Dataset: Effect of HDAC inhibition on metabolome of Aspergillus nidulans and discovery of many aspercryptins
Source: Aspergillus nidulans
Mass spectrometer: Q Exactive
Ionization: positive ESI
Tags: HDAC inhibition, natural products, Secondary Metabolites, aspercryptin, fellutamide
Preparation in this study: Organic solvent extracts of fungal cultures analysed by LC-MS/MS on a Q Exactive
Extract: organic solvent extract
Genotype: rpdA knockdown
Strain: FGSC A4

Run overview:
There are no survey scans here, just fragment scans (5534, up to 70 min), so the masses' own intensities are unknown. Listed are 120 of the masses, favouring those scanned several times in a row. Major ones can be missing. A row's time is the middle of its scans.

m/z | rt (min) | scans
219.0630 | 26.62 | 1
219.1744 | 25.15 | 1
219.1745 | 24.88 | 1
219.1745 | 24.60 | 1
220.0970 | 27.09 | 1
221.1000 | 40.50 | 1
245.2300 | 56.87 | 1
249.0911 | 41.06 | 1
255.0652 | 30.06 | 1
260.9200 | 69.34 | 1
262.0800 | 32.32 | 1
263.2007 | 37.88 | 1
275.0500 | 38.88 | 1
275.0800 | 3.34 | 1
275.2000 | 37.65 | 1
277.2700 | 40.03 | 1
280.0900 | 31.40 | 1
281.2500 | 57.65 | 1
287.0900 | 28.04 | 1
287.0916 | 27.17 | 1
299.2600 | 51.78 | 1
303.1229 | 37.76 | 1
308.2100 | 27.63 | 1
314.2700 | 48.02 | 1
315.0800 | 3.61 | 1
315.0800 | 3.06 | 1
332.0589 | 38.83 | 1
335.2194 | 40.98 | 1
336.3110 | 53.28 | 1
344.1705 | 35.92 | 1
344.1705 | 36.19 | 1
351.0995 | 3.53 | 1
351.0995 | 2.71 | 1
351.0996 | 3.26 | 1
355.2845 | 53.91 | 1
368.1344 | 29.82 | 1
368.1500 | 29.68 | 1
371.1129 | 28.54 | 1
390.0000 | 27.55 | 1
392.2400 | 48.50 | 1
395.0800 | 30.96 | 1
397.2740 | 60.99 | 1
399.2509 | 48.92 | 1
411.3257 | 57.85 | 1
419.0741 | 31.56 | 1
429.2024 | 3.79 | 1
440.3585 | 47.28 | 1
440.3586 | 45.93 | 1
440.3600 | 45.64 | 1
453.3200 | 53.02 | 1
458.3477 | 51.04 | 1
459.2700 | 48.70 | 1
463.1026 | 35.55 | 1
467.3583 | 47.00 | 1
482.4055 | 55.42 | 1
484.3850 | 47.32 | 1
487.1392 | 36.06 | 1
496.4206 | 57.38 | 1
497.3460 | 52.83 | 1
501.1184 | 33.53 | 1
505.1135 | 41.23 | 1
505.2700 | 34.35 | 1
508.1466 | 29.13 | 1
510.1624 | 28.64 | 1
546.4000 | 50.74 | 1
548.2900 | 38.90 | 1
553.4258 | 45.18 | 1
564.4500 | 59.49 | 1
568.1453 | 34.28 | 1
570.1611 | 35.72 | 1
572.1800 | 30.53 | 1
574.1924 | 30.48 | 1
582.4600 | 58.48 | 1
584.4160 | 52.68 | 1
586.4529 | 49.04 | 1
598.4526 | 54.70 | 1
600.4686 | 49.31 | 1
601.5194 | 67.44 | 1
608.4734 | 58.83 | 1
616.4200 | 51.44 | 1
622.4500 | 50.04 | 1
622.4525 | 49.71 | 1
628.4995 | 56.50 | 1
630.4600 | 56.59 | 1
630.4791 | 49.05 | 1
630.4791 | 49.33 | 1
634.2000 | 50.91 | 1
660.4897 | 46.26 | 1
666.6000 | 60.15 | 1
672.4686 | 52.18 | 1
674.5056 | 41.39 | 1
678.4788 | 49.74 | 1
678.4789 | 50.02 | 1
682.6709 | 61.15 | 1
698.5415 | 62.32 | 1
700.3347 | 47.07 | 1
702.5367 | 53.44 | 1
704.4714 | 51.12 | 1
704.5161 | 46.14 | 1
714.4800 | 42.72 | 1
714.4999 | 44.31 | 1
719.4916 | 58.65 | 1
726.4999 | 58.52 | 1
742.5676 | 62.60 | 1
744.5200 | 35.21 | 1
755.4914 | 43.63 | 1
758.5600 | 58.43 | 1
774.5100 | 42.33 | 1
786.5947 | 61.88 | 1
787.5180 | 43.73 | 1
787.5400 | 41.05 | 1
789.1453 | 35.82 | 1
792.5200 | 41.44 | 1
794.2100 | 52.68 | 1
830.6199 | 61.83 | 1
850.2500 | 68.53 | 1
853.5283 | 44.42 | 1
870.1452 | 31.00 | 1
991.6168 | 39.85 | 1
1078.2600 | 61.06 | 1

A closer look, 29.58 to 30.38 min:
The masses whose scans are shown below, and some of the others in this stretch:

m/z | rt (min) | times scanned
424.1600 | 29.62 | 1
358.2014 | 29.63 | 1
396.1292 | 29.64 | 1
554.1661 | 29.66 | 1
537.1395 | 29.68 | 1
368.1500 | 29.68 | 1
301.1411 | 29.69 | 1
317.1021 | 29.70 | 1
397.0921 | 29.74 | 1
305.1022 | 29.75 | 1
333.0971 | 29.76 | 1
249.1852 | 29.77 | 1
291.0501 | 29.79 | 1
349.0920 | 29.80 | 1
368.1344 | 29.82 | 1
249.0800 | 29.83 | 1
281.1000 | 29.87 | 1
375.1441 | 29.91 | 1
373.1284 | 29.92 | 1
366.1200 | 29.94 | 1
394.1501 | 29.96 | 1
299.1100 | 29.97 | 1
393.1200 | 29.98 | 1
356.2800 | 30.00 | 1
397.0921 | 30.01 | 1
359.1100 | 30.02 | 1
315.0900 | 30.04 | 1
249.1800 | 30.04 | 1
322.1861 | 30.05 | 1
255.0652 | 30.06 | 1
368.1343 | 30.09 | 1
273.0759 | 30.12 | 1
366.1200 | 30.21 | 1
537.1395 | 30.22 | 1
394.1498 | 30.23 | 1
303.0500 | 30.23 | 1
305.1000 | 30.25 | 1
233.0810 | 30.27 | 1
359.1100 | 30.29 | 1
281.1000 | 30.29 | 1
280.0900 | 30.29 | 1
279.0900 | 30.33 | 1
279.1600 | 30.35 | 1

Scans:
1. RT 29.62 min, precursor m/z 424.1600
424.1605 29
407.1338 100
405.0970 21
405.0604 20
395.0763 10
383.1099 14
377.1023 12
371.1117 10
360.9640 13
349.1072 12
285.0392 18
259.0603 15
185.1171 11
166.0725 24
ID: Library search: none. No confident formula. Mass differences fit NH3 to 407.1338.

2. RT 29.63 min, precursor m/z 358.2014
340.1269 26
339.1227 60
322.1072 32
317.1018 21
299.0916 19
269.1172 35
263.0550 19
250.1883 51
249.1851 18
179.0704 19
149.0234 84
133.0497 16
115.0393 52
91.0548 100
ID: The ion is C21H28NO4+. Confidence 0.90.
Annotated peaks: 91.0548 C7H7+; 115.0393 C5H7O3+; 133.0497 C5H9O4+; 149.0234 C8H5O3+; 179.0704 C10H11O3+ loss of C11H17NO; 249.1851 C16H25O2+ loss of C5H3NO2; 269.1172 C17H17O3+ loss of C4H11NO

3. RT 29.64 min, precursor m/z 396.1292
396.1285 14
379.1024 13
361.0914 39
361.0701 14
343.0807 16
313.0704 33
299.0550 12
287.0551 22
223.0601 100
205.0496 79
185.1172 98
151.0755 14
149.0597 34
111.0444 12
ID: Likely formula C18H18O9 ([M+NH4]+, ion C18H22NO9+). Confidence 0.98.
Annotated peaks: 111.0444 C6H7O2+; 149.0597 C9H9O2+; 151.0755 C9H11O2+; 185.1172 C10H17O3+; 205.0496 C11H9O4+ loss of C7H13NO5; 223.0601 C11H11O5+ loss of C7H11NO4; 287.0551 C15H11O6+; 299.0550 C16H11O6+; 313.0704 C17H13O6+; 343.0807 C18H15O7+ loss of 2 H2O + NH3; 361.0914 C18H17O8+ loss of H2O + NH3; 379.1024 C18H19O9+ loss of NH3; 396.1285 C18H22NO9+ precursor

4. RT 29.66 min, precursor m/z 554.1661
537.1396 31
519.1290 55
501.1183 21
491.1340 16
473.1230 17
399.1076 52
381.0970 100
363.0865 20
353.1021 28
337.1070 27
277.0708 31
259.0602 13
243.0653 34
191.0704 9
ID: Likely formula C28H24O11 ([M+NH4]+, ion C28H28NO11+). Confidence 0.98.
Annotated peaks: 191.0704 C11H11O3+; 243.0653 C14H11O4+; 259.0602 C14H11O5+; 277.0708 C14H13O6+; 337.1070 C20H17O5+; 353.1021 C20H17O6+; 363.0865 C21H15O6+ loss of C7H13NO5; 381.0970 C21H17O7+ loss of C7H11NO4; 399.1076 C21H19O8+ loss of C7H9NO3; 473.1230 C27H21O8+; 491.1340 C27H23O9+ loss of CH5NO2; 501.1183 C28H21O9+ loss of 2 H2O + NH3; 519.1290 C28H23O10+ loss of H2O + NH3; 537.1396 C28H25O11+ loss of NH3

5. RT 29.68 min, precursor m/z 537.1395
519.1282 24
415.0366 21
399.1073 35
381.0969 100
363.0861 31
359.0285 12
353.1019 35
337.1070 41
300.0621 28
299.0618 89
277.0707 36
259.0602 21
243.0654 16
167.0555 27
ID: Likely formula C28H24O11 ([M+H]+, ion C28H25O11+). Confidence 0.78.
Annotated peaks: 167.0555 C5H11O6+; 243.0654 C14H11O4+; 259.0602 C14H11O5+; 277.0707 C14H13O6+; 299.0618 C9H15O11+; 337.1070 C20H17O5+; 353.1019 C20H17O6+ loss of C8H8O5; 363.0861 C21H15O6+ loss of C7H10O5; 381.0969 C21H17O7+ loss of C7H8O4; 399.1073 C21H19O8+ loss of C7H6O3; 519.1282 C28H23O10+ loss of H2O

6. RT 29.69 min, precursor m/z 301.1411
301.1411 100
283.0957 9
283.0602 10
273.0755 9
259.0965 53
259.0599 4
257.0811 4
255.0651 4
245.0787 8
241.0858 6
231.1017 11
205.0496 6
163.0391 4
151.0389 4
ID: Best ion formula, uncertain: C16H22NaO4+.

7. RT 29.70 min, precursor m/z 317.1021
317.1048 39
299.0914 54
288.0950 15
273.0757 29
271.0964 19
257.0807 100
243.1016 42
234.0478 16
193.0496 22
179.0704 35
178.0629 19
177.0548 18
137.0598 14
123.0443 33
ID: Likely formula C17H16O6 ([M+H]+, ion C17H17O6+). Confidence 0.91.
Annotated peaks: 123.0443 C7H7O2+ loss of C10H10O4; 137.0598 C8H9O2+ loss of C9H8O4; 177.0548 C10H9O3+ loss of C7H8O3; 178.0629 C10H10O3+•; 179.0704 C10H11O3+ loss of C7H6O3; 193.0496 C10H9O4+ loss of C7H8O2; 243.1016 C15H15O3+ loss of C2H2O3; 257.0807 C15H13O4+ loss of C2H4O2; 271.0964 C16H15O4+ loss of CH2O2; 273.0757 C15H13O5+ loss of C2H4O; 299.0914 C17H15O5+ loss of H2O; 317.1048 C17H17O6+ precursor

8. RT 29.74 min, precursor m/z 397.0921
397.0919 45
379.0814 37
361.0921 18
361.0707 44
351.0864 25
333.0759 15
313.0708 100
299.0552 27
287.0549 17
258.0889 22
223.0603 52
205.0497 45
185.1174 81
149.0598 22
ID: The ion is C21H17O8+. Confidence 1.00.
Annotated peaks: 149.0598 C9H9O2+; 205.0497 C11H9O4+ loss of C10H8O4; 223.0603 C11H11O5+ loss of C10H6O3; 258.0889 C15H14O4+•; 287.0549 C15H11O6+ loss of C6H6O2; 299.0552 C16H11O6+ loss of C5H6O2; 313.0708 C17H13O6+ loss of C4H4O2; 333.0759 C20H13O5+ loss of CH2O2 + H2O; 351.0864 C20H15O6+ loss of CH2O2; 361.0707 C21H13O6+ loss of 2 H2O; 379.0814 C21H15O7+ loss of H2O; 397.0919 C21H17O8+ precursor

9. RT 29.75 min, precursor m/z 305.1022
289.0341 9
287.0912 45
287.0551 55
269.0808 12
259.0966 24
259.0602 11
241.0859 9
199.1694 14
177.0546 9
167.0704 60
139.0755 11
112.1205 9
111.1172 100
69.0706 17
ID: Likely formula C16H16O6 ([M+H]+, ion C16H17O6+). Confidence 0.91.
Annotated peaks: 69.0706 C5H9+; 139.0755 C8H11O2+ loss of C8H6O4; 167.0704 C9H11O3+ loss of C7H6O3; 177.0546 C10H9O3+ loss of C6H8O3; 241.0859 C15H13O3+ loss of CH2O2 + H2O; 259.0602 C14H11O5+ loss of C2H6O; 259.0966 C15H15O4+ loss of CH2O2; 269.0808 C16H13O4+ loss of 2 H2O; 287.0912 C16H15O5+ loss of H2O

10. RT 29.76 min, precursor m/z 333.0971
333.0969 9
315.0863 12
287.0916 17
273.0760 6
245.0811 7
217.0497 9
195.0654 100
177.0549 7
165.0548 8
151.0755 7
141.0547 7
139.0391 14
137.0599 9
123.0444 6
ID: The ion is C17H17O7+. Confidence 1.00.
Annotated peaks: 123.0444 C7H7O2+; 137.0599 C8H9O2+ loss of C9H8O5; 139.0391 C7H7O3+ loss of C10H10O4; 141.0547 C7H9O3+ loss of C10H8O4; 151.0755 C9H11O2+ loss of C8H6O5; 165.0548 C9H9O3+ loss of C8H8O4; 177.0549 C10H9O3+ loss of C7H8O4; 195.0654 C10H11O4+ loss of C7H6O3; 217.0497 C12H9O4+ loss of C5H8O3; 245.0811 C14H13O4+ loss of C3H4O3; 273.0760 C15H13O5+ loss of C2H4O2; 287.0916 C16H15O5+ loss of CH2O2; 315.0863 C17H15O6+ loss of H2O; 333.0969 C17H17O7+ precursor

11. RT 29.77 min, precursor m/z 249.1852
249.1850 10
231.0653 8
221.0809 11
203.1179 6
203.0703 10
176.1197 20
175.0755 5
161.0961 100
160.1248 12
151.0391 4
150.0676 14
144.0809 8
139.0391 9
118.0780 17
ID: Likely formula C16H24O2 ([M+H]+, ion C16H25O2+). Confidence 0.74.
Annotated peaks: 118.0780 C9H10+•; 150.0676 C9H10O2+•; 160.1248 C12H16+•; 161.0961 C11H13O+ loss of C5H12O; 176.1197 C12H16O+•; 249.1850 C16H25O2+ precursor

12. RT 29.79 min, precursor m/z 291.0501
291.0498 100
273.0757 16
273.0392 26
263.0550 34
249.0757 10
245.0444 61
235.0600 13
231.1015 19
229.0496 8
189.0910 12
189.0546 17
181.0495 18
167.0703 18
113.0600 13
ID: Likely formula C14H10O7 ([M+H]+, ion C14H11O7+). Confidence 0.81.
Annotated peaks: 189.0546 C11H9O3+ loss of C3H2O4; 229.0496 C13H9O4+ loss of CH2O3; 235.0600 C12H11O5+ loss of C2O2; 245.0444 C13H9O5+ loss of CH2O2; 263.0550 C13H11O6+ loss of CO; 273.0392 C14H9O6+ loss of H2O; 291.0498 C14H11O7+ precursor

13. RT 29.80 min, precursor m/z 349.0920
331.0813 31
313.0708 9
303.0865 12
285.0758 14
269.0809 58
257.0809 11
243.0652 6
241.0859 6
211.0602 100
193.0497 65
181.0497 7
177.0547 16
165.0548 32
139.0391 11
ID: Likely formula C17H16O8 ([M+H]+, ion C17H17O8+). Confidence 0.84.
Annotated peaks: 139.0391 C7H7O3+; 165.0548 C9H9O3+ loss of C8H8O5; 177.0547 C10H9O3+ loss of C7H8O5; 181.0497 C9H9O4+ loss of C8H8O4; 193.0497 C10H9O4+ loss of C7H8O4; 211.0602 C10H11O5+ loss of C7H6O3; 241.0859 C15H13O3+ loss of C2H4O5; 243.0652 C14H11O4+ loss of C3H6O4; 257.0809 C15H13O4+ loss of C2H4O4; 269.0809 C16H13O4+ loss of CH4O4; 285.0758 C16H13O5+ loss of CH2O2 + H2O; 303.0865 C16H15O6+ loss of CH2O2; 313.0708 C17H13O6+ loss of 2 H2O; 331.0813 C17H15O7+ loss of H2O

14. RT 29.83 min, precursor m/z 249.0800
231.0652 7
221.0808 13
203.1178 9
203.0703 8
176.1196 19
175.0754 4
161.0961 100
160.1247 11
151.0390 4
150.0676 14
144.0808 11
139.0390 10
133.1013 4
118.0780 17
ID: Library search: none. Tentative formulas, best first: C13H14ClN2O+ 0.10. By mass alone: 144.0808 C10H10N+.

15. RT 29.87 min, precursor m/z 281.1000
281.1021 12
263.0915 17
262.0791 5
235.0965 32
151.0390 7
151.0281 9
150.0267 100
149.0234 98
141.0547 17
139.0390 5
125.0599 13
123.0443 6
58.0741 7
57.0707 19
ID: Best ion formula, uncertain: C12H18NaO6+. Another ion of the same compound would help confirm this.

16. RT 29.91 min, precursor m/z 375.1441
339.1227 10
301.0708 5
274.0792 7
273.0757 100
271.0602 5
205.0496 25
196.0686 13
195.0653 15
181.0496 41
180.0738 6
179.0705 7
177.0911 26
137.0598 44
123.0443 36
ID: Likely formula C20H22O7 ([M+H]+, ion C20H23O7+). Confidence 0.72.
Annotated peaks: 123.0443 C7H7O2+; 137.0598 C8H9O2+; 177.0911 C11H13O2+ loss of C9H10O5; 179.0705 C10H11O3+ loss of C10H12O4; 181.0496 C9H9O4+ loss of C11H14O3; 195.0653 C10H11O4+ loss of C10H12O3; 205.0496 C11H9O4+ loss of C9H14O3; 271.0602 C15H11O5+ loss of C5H12O2; 273.0757 C15H13O5+ loss of C5H10O2; 301.0708 C16H13O6+ loss of C4H10O; 339.1227 C20H19O5+ loss of 2 H2O

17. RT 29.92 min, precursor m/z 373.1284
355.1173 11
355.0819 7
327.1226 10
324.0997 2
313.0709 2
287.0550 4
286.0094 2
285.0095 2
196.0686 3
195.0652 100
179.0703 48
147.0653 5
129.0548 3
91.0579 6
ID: Likely formula C20H20O7 ([M+H]+, ion C20H21O7+). Confidence 0.81.
Annotated peaks: 147.0653 C6H11O4+; 179.0703 C10H11O3+ loss of C10H10O4; 195.0652 C10H11O4+ loss of C10H10O3; 287.0550 C15H11O6+ loss of C5H10O; 327.1226 C19H19O5+ loss of CH2O2; 355.1173 C20H19O6+ loss of H2O

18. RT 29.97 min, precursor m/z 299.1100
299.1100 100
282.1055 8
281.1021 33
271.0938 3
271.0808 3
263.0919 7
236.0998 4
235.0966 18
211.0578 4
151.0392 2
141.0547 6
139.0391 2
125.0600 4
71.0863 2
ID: The ion is C12H20NaO7+.

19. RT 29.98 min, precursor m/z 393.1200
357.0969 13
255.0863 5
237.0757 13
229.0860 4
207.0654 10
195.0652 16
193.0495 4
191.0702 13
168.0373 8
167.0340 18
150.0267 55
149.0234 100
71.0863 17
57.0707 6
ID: Probably not a sample metabolite as such: calcium adduct ion, CaC16H23N3O6+. Confidence 0.68.

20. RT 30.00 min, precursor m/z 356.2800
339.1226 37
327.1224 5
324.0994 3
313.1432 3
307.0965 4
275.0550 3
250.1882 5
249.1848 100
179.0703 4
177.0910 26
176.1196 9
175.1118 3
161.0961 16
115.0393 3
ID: Likely formula C20H34O4 ([M+NH4]+, ion C20H38NO4+). Much of the strong signal is not assigned to this ion.

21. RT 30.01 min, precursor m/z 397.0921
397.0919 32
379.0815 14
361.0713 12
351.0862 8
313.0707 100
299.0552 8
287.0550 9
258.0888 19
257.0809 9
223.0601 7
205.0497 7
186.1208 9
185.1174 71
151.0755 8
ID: Likely formula C21H16O8 ([M+H]+, ion C21H17O8+). Confidence 0.80.
Annotated peaks: 151.0755 C9H11O2+; 205.0497 C11H9O4+ loss of C10H8O4; 223.0601 C11H11O5+ loss of C10H6O3; 257.0809 C15H13O4+ loss of C6H4O4; 258.0888 C15H14O4+•; 287.0550 C15H11O6+ loss of C6H6O2; 299.0552 C16H11O6+ loss of C5H6O2; 313.0707 C17H13O6+ loss of C4H4O2; 351.0862 C20H15O6+ loss of CH2O2; 361.0713 C21H13O6+ loss of 2 H2O; 379.0815 C21H15O7+ loss of H2O; 397.0919 C21H17O8+ precursor

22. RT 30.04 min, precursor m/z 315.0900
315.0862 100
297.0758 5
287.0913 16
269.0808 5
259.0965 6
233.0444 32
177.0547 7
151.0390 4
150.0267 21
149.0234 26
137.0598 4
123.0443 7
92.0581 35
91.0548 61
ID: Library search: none. No confident formula. By mass alone: 123.0443 C7H7O2+, 91.0548 C7H7+. Often a marker: 91.0548 (benzyl or tropylium); isomers are possible.

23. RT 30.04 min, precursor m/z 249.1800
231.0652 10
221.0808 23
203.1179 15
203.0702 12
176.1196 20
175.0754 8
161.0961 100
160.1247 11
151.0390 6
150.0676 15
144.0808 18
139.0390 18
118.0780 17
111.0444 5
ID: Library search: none. No confident formula.

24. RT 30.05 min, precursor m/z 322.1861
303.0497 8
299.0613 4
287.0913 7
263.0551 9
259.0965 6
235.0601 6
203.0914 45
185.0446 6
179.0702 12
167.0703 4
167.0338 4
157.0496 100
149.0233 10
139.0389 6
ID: Best ion formula, uncertain: C14H28NO7+. Confidence 0.81.
Annotated peaks: 139.0389 C7H7O3+; 149.0233 C8H5O3+; 157.0496 C7H9O4+; 167.0338 C8H7O4+; 167.0703 C9H11O3+; 203.0914 C9H15O5+ loss of C5H13NO2

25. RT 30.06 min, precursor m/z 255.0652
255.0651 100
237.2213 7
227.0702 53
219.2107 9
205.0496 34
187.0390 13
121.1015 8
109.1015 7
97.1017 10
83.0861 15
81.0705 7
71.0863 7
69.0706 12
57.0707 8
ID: Best ion formula, uncertain: C15H11O4+.

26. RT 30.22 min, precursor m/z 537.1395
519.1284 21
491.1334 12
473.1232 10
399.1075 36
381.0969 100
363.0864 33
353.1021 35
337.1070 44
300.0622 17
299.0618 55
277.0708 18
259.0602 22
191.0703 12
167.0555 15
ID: Likely formula C28H24O11 ([M+H]+, ion C28H25O11+). Confidence 0.78.
Annotated peaks: 167.0555 C5H11O6+; 191.0703 C11H11O3+; 259.0602 C14H11O5+; 277.0708 C14H13O6+; 299.0618 C9H15O11+; 337.1070 C20H17O5+; 353.1021 C20H17O6+ loss of C8H8O5; 363.0864 C21H15O6+ loss of C7H10O5; 381.0969 C21H17O7+ loss of C7H8O4; 399.1075 C21H19O8+ loss of C7H6O3; 473.1232 C27H21O8+ loss of CH2O2 + H2O; 491.1334 C27H23O9+ loss of CH2O2; 519.1284 C28H23O10+ loss of H2O

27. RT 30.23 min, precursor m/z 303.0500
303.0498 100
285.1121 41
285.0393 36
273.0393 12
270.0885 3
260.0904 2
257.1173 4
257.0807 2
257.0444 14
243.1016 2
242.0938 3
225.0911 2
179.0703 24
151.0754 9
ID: The ion is C15H11O7+.

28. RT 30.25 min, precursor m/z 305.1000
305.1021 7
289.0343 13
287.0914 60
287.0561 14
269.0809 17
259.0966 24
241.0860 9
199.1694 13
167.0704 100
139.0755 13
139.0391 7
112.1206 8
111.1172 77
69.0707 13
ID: Likely formula C16H16O6 ([M+H]+, ion C16H17O6+). Confidence 0.89.
Annotated peaks: 69.0707 C5H9+; 139.0391 C7H7O3+ loss of C9H10O3; 139.0755 C8H11O2+ loss of C8H6O4; 167.0704 C9H11O3+ loss of C7H6O3; 241.0860 C15H13O3+ loss of CH2O2 + H2O; 259.0966 C15H15O4+ loss of CH2O2; 269.0809 C16H13O4+ loss of 2 H2O; 287.0914 C16H15O5+ loss of H2O; 305.1021 C16H17O6+ precursor

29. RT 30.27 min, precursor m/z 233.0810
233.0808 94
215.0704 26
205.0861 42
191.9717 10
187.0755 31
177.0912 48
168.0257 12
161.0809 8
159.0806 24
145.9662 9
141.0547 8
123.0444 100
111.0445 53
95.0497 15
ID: Likely formula C13H12O4 ([M+H]+, ion C13H13O4+). Confidence 0.85.
Annotated peaks: 95.0497 C6H7O+ loss of C7H6O3; 111.0445 C6H7O2+ loss of C7H6O2; 123.0444 C7H7O2+ loss of C6H6O2; 141.0547 C7H9O3+ loss of C6H4O; 159.0806 C11H11O+ loss of C2H2O3; 177.0912 C11H13O2+ loss of C2O2; 187.0755 C12H11O2+ loss of CH2O2; 205.0861 C12H13O3+ loss of CO; 215.0704 C13H11O3+ loss of H2O; 233.0808 C13H13O4+ precursor

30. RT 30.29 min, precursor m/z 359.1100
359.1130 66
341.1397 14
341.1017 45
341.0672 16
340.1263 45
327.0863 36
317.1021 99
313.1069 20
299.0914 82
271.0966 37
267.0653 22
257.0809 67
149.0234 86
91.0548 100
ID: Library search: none. Tentative formulas, best first: C17H20NaO7+ 0.77. If right, neutral C17H20O7, [M+Na]+. If C17H20NaO7+: fragment formulas: 341.1017 C17H18NaO6+, 327.0863 C16H16NaO6+, 317.1021 C17H17O6+, 313.1069 C16H18NaO5+, 299.0914 C17H15O5+, 271.0966 C16H15O4+, 267.0653 C16H11O4+, 257.0809 C15H13O4+, 149.0234 C8H5O3+, 91.0548 C7H7+.

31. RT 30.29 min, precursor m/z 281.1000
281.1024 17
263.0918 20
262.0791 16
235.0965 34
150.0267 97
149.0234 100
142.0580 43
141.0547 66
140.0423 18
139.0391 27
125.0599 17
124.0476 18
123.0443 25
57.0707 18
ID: The ion at 141.0547 would be the monomer if this is a proton-bound dimer. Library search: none. No confident formula. By mass alone: 125.0599 C7H9O2+, 123.0443 C7H7O2+, 57.0707 C4H9+.

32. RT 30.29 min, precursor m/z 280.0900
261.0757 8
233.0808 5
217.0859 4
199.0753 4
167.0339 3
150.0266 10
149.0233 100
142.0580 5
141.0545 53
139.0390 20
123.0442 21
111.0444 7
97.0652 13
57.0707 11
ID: Likely formula C14H14O6 ([M+H]+, ion C14H15O6+). The selected precursor is its M+1 isotope peak. Confidence 0.82.

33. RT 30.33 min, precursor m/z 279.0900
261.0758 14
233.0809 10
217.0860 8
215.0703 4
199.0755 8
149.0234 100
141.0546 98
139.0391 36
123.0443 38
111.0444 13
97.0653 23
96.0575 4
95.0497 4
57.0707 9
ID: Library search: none. Tentative formulas, best first: C11H19O6S+ 0.39. By mass alone: 123.0443 C7H7O2+, 111.0444 C6H7O2+, 97.0653 C6H9O+, 57.0707 C4H9+.

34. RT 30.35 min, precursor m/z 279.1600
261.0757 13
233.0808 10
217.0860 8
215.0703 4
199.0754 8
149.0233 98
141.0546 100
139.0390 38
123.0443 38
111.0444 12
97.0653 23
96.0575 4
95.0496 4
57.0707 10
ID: Likely formula C16H22O4 ([M+H]+, ion C16H23O4+). Confidence 0.82.
Ranked candidates for C16H22O4 [M+H]+: 0.10 Dibutyl terephthalate, CCCCOC(=O)c1ccc(C(=O)OCCCC)cc1; 0.04 dibutyl benzene-1,3-dicarboxylate, CCCCOC(=O)c1cccc(C(=O)OCCCC)c1; 0.86 none of these
Annotated peaks: 57.0707 C4H9+; 97.0653 C6H9O+ loss of C10H14O3; 111.0444 C6H7O2+ loss of C10H16O2; 123.0443 C7H7O2+ loss of C9H16O2; 139.0390 C7H7O3+ loss of C9H16O; 141.0546 C7H9O3+ loss of C9H14O; 149.0233 C8H5O3+ loss of C8H18O; 199.0754 C13H11O2+; 217.0860 C13H13O3+

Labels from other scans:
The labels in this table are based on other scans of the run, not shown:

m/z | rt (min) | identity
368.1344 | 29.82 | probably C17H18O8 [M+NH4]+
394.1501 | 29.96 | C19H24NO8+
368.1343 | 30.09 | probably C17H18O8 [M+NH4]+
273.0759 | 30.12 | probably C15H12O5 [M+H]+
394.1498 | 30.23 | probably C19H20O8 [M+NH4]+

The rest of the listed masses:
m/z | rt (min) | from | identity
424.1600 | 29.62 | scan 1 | unknown
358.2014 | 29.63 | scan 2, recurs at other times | C21H28NO4+ (perhaps background, or a peak's tail)
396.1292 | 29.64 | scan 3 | probably C18H18O9 [M+NH4]+
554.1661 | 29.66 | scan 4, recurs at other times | probably C28H24O11 [M+NH4]+ (perhaps background, or a peak's tail)
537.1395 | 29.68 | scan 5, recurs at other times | probably C28H24O11 [M+H]+ (perhaps background, or a peak's tail)
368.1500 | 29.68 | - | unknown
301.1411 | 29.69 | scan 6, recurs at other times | tentatively C16H22NaO4+ (perhaps background, or a peak's tail)
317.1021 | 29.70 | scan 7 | probably C17H16O6 [M+H]+
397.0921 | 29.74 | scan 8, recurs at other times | C21H17O8+ (perhaps background, or a peak's tail)
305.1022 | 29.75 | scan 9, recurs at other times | probably C16H16O6 [M+H]+ (perhaps background, or a peak's tail)
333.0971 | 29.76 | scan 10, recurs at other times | C17H17O7+ (perhaps background, or a peak's tail)
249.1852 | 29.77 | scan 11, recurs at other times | probably C16H24O2 [M+H]+ (perhaps background, or a peak's tail)
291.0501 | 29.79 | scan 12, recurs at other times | probably C14H10O7 [M+H]+ (perhaps background, or a peak's tail)
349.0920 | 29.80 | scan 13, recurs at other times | probably C17H16O8 [M+H]+ (perhaps background, or a peak's tail)
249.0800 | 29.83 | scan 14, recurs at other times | unknown (perhaps background, or a peak's tail)
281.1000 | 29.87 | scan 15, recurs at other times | tentatively C12H18NaO6+ (perhaps background, or a peak's tail)
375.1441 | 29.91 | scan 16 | probably C20H22O7 [M+H]+
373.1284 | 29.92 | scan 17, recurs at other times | probably C20H20O7 [M+H]+ (perhaps background, or a peak's tail)
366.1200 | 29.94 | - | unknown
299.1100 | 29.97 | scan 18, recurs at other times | probably C12H20NaO7+ (perhaps background, or a peak's tail)
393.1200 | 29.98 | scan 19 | probably a calcium adduct ion
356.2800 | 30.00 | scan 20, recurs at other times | probably C20H34O4 [M+NH4]+ (the spectrum may be mixed) (perhaps background, or a peak's tail)
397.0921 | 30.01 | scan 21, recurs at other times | probably C21H16O8 [M+H]+ (perhaps background, or a peak's tail)
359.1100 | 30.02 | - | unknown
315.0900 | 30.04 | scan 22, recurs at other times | unknown (perhaps background, or a peak's tail)
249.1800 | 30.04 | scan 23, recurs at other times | unknown (perhaps background, or a peak's tail)
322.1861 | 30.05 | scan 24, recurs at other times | tentatively C14H28NO7+ (perhaps background, or a peak's tail)
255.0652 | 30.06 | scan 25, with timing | probably [M+H-H2O]+ of the molecule that gives 273.0759 (C15H12O5)
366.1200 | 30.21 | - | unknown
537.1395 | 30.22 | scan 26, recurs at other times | probably C28H24O11 [M+H]+ (perhaps background, or a peak's tail)
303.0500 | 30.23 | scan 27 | probably C15H11O7+
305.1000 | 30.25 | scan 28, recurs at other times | probably C16H16O6 [M+H]+ (perhaps background, or a peak's tail)
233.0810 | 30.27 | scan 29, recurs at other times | probably C13H12O4 [M+H]+ (perhaps background, or a peak's tail)
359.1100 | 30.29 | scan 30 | unknown
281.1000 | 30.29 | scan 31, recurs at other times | unknown (perhaps background, or a peak's tail)
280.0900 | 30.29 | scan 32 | perhaps an isotope peak of C14H15O6+
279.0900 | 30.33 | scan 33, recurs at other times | unknown (perhaps background, or a peak's tail)
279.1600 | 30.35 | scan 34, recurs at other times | probably C16H22O4 [M+H]+ (perhaps background, or a peak's tail)

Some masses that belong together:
- At 30.12 min, 2 masses probably come from one molecule, C15H12O5: 273.0759 [M+H]+ and 255.0652 [M+H-H2O]+.